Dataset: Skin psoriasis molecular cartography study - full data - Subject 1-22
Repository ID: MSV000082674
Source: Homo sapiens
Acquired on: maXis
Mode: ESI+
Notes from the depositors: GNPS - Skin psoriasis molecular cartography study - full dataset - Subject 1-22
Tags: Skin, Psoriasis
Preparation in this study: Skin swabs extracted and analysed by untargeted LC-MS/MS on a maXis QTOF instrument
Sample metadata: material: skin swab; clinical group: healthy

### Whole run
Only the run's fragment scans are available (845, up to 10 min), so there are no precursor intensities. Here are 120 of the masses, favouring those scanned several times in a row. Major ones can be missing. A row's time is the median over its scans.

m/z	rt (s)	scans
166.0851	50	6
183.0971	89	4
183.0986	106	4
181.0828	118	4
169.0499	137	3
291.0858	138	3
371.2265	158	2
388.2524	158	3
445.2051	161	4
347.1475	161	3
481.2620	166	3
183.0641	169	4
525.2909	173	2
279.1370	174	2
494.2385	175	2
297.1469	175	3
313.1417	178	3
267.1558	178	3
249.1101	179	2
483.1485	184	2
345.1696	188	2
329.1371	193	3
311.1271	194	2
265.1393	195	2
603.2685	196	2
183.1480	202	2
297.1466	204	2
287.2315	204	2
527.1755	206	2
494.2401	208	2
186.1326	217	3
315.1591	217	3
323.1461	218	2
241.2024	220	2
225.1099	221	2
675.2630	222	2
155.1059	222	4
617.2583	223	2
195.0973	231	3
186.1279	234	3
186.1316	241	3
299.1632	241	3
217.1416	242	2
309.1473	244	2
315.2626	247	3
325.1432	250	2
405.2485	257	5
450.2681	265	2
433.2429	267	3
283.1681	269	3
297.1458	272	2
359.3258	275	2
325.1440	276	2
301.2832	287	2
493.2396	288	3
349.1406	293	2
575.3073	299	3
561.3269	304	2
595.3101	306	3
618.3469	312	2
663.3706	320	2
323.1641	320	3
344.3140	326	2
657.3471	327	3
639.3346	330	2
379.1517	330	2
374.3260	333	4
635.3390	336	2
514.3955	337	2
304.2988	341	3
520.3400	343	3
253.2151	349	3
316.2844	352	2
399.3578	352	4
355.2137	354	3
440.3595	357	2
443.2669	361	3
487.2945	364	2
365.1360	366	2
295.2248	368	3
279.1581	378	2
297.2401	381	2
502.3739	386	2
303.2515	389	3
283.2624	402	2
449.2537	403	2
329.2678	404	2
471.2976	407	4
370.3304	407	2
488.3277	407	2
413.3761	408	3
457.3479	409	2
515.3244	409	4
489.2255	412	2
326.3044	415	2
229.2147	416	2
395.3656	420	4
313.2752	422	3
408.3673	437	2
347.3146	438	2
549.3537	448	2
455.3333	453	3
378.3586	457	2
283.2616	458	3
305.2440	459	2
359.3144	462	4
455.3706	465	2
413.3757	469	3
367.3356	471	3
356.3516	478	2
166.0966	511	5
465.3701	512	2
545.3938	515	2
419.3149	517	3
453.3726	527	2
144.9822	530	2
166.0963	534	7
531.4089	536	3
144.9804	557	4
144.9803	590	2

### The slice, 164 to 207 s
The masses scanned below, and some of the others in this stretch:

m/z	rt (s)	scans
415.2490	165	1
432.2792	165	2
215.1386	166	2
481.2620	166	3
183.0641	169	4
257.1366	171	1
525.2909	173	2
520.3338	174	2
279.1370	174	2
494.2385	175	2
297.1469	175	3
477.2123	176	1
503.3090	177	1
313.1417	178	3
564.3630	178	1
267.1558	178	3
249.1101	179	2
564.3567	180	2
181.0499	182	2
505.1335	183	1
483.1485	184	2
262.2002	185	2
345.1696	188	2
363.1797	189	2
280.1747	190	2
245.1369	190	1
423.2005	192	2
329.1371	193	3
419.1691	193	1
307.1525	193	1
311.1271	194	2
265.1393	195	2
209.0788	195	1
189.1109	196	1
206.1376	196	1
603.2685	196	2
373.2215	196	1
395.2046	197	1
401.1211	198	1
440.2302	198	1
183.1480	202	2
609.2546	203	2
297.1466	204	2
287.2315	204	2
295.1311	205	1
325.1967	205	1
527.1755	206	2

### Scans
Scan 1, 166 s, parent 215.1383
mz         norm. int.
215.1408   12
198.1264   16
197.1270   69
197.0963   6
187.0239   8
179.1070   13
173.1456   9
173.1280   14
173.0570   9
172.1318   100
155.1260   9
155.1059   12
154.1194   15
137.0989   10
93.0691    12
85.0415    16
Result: Ion C10H19N2O3+, likely [M+H]+ of C10H18N2O3; structure open. Confidence 0.92.
Annotated peaks: 93.0691 C7H9+ | 155.1059 C9H15O2+ (CH4N2O lost) | 172.1318 C9H18NO2+ (HNCO lost) | 173.1280 C8H17N2O2+ (C2H2O lost) | 197.1270 C10H17N2O2+ (H2O lost) | 215.1408 C10H19N2O3+ precursor
Possible structures for C10H18N2O3 [M+H]+ (probability): Dethiobiotin, CC1NC(=O)NC1CCCCCC(=O)O: 0.36 | 2-[1-[(carbamoylamino)methyl]cyclohexyl]acetic acid, NC(=O)NCC1(CC(=O)O)CCCCC1: 0.16 | other: 0.48

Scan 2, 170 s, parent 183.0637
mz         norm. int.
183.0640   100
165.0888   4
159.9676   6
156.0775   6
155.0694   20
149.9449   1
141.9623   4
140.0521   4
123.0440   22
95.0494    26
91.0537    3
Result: Tentative: Syringaldehyde (C9H10O4, [M+H]+), c1c(C=O)cc(OC)c(O)c1OC, or a close isomer.
Annotated peaks: 95.0494 C6H7O+ (C3H4O3 lost) | 123.0440 C7H7O2+ (C2H4O2 lost) | 155.0694 C8H11O3+ (CO lost) | 183.0640 C9H11O4+ precursor

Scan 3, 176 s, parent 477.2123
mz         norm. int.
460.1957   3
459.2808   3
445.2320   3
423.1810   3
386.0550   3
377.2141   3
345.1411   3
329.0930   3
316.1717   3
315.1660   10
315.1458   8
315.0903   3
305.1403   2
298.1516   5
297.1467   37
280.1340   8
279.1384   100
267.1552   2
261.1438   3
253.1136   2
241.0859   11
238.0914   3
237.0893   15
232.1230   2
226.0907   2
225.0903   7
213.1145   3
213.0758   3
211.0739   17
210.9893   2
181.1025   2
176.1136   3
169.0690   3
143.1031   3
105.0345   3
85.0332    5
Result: Best ion formula, uncertain: C25H33O9+. This ion alone may not settle the call. Confidence 0.61.
Annotated peaks: 211.0739 C14H11O2+ | 225.0903 C15H13O2+ | 237.0893 C16H13O2+ | 241.0859 C15H13O3+ | 279.1384 C19H19O2+ | 297.1467 C19H21O3+ | 315.1458 C15H23O7+

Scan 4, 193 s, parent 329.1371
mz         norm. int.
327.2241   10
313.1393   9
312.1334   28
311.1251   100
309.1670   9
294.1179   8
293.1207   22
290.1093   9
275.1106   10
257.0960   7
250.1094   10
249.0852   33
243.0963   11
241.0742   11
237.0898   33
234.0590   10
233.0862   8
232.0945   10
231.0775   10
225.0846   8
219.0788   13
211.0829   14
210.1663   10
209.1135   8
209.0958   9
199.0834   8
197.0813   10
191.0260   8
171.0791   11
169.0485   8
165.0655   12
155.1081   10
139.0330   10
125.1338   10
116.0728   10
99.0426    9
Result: Ion C19H21O5+, likely [M+H]+ of C19H20O5; structure open. This scan alone may not settle the call. Confidence 0.78.
Annotated peaks: 169.0485 C8H9O4+ | 171.0791 C12H11O+ | 197.0813 C10H13O4+ | 209.0958 C15H13O+ | 219.0788 C16H11O+ | 237.0898 C16H13O2+ (C3H8O3 lost) | 257.0960 C19H13O+ | 311.1251 C19H19O4+ (H2O lost) | 312.1334 C19H20O4+•
Possible structures for C19H20O5 [M+H]+ (probability): O=C1CCc2ccc(O)c(c2)-c2cc(ccc2O)CC(O)C(O)C1: 0.06 | Casuarinondiol, O=C1CCC(O)Cc2ccc(O)c(c2)-c2cc(ccc2O)CC1O: 0.04 | other: 0.90

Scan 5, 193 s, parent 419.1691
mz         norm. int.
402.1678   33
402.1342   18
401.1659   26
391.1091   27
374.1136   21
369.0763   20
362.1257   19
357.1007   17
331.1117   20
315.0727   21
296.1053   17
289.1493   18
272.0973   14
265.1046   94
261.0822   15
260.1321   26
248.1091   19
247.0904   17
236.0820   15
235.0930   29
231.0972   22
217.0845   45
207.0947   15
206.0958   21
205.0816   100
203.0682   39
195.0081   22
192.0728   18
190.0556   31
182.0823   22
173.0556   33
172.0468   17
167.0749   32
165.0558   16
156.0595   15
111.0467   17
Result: Ion formula C22H27O8+; adduct and structure open. This scan alone may not settle the call. Some main peaks are unassigned, so the spectrum may be mixed.

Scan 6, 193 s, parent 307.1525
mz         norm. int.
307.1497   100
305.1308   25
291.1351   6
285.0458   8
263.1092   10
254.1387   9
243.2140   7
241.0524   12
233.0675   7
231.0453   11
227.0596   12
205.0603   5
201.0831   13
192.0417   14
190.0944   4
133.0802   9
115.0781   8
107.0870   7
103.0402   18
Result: Best ion formula, uncertain: C15H24NaO5+. This scan alone may not settle the call.

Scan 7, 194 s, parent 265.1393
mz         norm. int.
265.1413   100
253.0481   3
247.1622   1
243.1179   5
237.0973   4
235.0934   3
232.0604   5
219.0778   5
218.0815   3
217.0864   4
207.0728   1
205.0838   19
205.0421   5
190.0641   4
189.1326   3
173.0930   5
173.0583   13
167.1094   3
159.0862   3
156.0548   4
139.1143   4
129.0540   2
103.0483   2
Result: Best ion formula, uncertain: C13H22NaO4+. This ion alone may not settle the call.

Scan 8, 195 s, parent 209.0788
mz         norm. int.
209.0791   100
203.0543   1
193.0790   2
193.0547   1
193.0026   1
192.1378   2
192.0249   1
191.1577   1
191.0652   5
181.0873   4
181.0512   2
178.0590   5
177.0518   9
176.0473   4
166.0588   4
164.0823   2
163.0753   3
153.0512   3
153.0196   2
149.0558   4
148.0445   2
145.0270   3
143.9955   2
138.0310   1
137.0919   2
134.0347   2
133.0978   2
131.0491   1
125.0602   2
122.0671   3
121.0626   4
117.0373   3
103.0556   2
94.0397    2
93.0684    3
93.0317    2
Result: Best ion formula, uncertain: C9H14NaO4+. This scan alone may not settle the call.

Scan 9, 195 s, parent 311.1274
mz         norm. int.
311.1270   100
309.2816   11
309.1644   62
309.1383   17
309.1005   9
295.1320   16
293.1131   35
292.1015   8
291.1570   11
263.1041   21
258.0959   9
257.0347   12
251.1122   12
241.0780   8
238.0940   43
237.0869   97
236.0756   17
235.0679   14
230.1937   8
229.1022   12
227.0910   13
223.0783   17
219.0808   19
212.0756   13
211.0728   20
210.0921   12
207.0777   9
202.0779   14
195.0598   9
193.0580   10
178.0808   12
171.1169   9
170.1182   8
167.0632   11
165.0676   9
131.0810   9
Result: Comes out with scan 4, and together they fit one molecule, C19H20O5, as [M+H]+ there and [M+H-H2O]+ here. So this ion is probably C19H19O4+.

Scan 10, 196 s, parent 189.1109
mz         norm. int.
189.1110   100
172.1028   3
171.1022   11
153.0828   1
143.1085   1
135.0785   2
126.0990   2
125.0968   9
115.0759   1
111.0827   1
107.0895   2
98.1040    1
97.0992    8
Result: Ion formula C9H17O4+; adduct and structure open. This scan alone may not settle the call. Confidence 0.94.
Annotated peaks: 115.0759 C6H11O2+ (C3H6O2 lost) | 125.0968 C8H13O+ (CH2O2 + H2O lost) | 171.1022 C9H15O3+ (H2O lost) | 189.1110 C9H17O4+ precursor

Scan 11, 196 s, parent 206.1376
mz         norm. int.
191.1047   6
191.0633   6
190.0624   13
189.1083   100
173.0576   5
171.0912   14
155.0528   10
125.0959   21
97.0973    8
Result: Best ion formula, uncertain: C9H20NO4+. This scan alone may not settle the call.

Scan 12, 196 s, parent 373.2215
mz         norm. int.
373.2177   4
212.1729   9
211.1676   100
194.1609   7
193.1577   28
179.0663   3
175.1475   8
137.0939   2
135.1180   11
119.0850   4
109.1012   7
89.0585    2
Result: [M+H]+ of C19H32O7; a weak lead is CC1=C(CCC(C)OC2OC(CO)C(O)C(O)C2O)C(C)(C)CC(=O)C1 or something close to it. Confidence 0.55.
Annotated peaks: 109.1012 C8H13+ | 119.0850 C9H11+ | 175.1475 C13H19+ | 193.1577 C13H21O+ | 211.1676 C13H23O2+ | 373.2177 C19H33O7+ precursor

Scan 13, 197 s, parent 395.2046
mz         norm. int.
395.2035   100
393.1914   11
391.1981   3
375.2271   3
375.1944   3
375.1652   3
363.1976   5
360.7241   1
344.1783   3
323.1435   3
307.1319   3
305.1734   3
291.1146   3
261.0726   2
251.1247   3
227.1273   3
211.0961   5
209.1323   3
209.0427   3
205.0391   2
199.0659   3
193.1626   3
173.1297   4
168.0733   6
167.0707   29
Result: Elutes with scan 12, and the two masses fit one molecule, C19H32O7, as [M+H]+ there and [M+Na]+ here. That would make the ion C19H32NaO7+.
Annotated peaks: 167.0707 C9H11O3+ | 209.1323 C16H17+ | 211.0961 C11H15O4+ | 227.1273 C12H19O4+ | 251.1247 C12H20NaO4+ | 395.2035 C19H32NaO7+ precursor

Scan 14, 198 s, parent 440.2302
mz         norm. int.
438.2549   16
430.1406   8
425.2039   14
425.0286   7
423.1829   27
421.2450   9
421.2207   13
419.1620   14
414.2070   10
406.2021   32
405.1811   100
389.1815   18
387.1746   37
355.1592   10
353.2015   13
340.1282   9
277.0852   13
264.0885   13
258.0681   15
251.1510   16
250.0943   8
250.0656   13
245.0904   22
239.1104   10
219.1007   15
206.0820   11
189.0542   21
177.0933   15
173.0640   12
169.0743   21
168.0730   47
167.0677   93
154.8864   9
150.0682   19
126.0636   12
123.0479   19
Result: Best ion formula, uncertain: C22H34NO8+. This scan alone may not settle the call.

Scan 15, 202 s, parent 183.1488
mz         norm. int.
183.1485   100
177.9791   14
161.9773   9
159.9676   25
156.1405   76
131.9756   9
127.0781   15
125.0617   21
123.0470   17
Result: Ion formula C10H19N2O+; adduct and structure open. This scan alone may not settle the call. Some main peaks are unassigned, so the spectrum may be mixed.

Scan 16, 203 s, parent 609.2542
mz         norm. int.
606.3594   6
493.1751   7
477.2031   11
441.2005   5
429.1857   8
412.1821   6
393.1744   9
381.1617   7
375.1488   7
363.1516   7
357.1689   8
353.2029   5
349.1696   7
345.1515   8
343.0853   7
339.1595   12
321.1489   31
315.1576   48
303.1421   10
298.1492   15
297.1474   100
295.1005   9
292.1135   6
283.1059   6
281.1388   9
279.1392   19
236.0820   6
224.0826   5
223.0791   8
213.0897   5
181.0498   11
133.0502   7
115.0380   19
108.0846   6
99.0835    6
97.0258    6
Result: Best ion formula, uncertain: C30H41O13+. Confidence 0.87.
Annotated peaks: 115.0380 C5H7O3+ | 133.0502 C5H9O4+ | 181.0498 C9H9O4+ | 213.0897 C14H13O2+ | 279.1392 C19H19O2+ | 281.1388 C15H21O5+ | 295.1005 C11H19O9+ | 297.1474 C19H21O3+ | 303.1421 C14H23O7+ | 315.1576 C19H23O4+ | 321.1489 C21H21O3+ | 339.1595 C21H23O4+ | 343.0853 C11H19O12+ | 345.1515 C16H25O8+ | 357.1689 C21H25O5+ | 363.1516 C12H27O12+ | 375.1488 C13H27O12+ | 393.1744 C17H29O10+

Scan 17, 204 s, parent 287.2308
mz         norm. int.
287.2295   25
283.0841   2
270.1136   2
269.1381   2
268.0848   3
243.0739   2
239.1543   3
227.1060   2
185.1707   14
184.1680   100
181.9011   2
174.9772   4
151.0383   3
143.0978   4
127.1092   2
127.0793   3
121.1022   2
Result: Ion C15H31N2O3+, likely [M+H]+ of C15H30N2O3; structure open. This scan alone may not settle the call. Confidence 0.71.
Annotated peaks: 184.1680 C11H22NO+ | 287.2295 C15H31N2O3+ precursor
Possible structures for C15H30N2O3 [M+H]+ (probability): carboxymethyl-dimethyl-[3-(octanoylamino)propyl]azanium, CCCCCCCC(=O)NCCC[N+](C)(C)CC(=O)[O-]: 0.38 | other: 0.62

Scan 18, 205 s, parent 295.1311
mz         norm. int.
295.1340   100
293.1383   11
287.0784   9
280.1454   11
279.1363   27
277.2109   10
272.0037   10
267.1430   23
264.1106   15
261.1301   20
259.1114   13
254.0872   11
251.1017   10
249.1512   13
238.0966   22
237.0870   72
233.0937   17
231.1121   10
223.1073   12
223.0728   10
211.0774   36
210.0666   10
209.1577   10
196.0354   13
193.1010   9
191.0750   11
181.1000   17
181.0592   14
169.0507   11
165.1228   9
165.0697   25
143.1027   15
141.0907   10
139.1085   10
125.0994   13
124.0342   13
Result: Best ion formula, uncertain: C19H19O3+. This scan alone may not settle the call. Some main peaks are unassigned, so the spectrum may be mixed.

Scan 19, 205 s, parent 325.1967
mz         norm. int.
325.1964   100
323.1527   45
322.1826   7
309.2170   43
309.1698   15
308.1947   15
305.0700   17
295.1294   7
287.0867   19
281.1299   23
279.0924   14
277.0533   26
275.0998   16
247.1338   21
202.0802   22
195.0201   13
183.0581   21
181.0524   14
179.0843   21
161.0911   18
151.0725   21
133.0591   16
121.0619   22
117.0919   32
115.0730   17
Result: Best ion formula, uncertain: C16H30NaO5+. This scan alone may not settle the call. Some main peaks are unassigned, so the spectrum may be mixed.

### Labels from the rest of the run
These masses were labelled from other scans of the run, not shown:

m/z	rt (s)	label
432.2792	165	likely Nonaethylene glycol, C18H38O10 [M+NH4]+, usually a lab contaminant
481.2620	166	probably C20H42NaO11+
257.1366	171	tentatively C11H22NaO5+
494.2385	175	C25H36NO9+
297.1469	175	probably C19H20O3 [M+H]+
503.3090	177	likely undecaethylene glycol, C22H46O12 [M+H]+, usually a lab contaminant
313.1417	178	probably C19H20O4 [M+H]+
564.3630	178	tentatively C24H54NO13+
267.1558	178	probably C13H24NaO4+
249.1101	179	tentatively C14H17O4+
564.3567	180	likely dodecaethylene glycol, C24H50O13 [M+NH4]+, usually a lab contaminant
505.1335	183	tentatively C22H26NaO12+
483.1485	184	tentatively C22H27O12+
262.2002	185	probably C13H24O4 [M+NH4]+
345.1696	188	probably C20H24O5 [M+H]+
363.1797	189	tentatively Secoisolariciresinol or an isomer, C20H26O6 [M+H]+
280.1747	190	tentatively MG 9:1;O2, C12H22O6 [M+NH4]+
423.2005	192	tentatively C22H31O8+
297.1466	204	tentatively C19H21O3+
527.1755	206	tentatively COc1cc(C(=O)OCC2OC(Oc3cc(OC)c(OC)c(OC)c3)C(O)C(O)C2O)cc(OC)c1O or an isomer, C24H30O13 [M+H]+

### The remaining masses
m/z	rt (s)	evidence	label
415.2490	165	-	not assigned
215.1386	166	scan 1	probably C10H18N2O3 [M+H]+
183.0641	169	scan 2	tentatively Syringaldehyde or an isomer, C9H10O4 [M+H]+
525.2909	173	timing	probably [M+Na]+ of the molecule that gives 503.3090 (likely undecaethylene glycol), usually a lab contaminant
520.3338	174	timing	probably [M+NH4]+ of the molecule that gives 503.3090 (likely undecaethylene glycol), usually a lab contaminant
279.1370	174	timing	probably [M+H-H2O]+ of the molecule that gives 297.1469 (C19H20O3)
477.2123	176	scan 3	tentatively C25H33O9+
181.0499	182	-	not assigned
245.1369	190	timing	probably [M+H-H2O]+ of the molecule that gives 280.1747 (tentatively MG 9:1;O2)
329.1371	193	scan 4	probably C19H20O5 [M+H]+
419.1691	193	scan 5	probably C22H27O8+ (the spectrum may be mixed)
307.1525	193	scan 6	tentatively C15H24NaO5+
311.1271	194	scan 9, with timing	probably [M+H-H2O]+ of the molecule that gives 329.1371 (C19H20O5)
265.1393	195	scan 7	tentatively C13H22NaO4+
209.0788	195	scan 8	tentatively C9H14NaO4+
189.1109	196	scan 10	probably C9H17O4+
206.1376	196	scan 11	tentatively C9H20NO4+
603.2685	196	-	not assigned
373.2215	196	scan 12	tentatively CC1=C(CCC(C)OC2OC(CO)C(O)C(O)C2O)C(C)(C)CC(=O)C1 or an isomer, C19H32O7 [M+H]+
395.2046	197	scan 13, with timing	probably [M+Na]+ of the molecule that gives 373.2215 (C19H32O7)
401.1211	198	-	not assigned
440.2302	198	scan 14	tentatively C22H34NO8+
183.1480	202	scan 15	probably C10H19N2O+ (the spectrum may be mixed)
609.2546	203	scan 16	tentatively C30H41O13+
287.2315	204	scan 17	probably C15H30N2O3 [M+H]+
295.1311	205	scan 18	tentatively C19H19O3+ (the spectrum may be mixed)
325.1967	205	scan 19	tentatively C16H30NaO5+ (the spectrum may be mixed)

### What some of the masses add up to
- At 175 s, 2 masses probably come from one molecule, C19H20O3: 297.1469 [M+H]+ and 279.1370 [M+H-H2O]+.
- At 177 s, 3 masses probably come from one molecule, likely undecaethylene glycol (C22H46O12), usually a lab contaminant: 503.3090 [M+H]+, 525.2909 [M+Na]+ and 520.3338 [M+NH4]+.
- At 190 s, 2 masses probably come from one molecule, tentatively MG 9:1;O2 (C12H22O6): 280.1747 [M+NH4]+ and 245.1369 [M+H-H2O]+.
- At 193 s, 2 masses probably come from one molecule, C19H20O5: 329.1371 [M+H]+ and 311.1271 [M+H-H2O]+.
- At 196 s, 2 masses probably come from one molecule, tentatively CC1=C(CCC(C)OC2OC(CO)C(O)C(O)C2O)C(C)(C)CC(=O)C1 or an isomer (C19H32O7): 373.2215 [M+H]+ and 395.2046 [M+Na]+.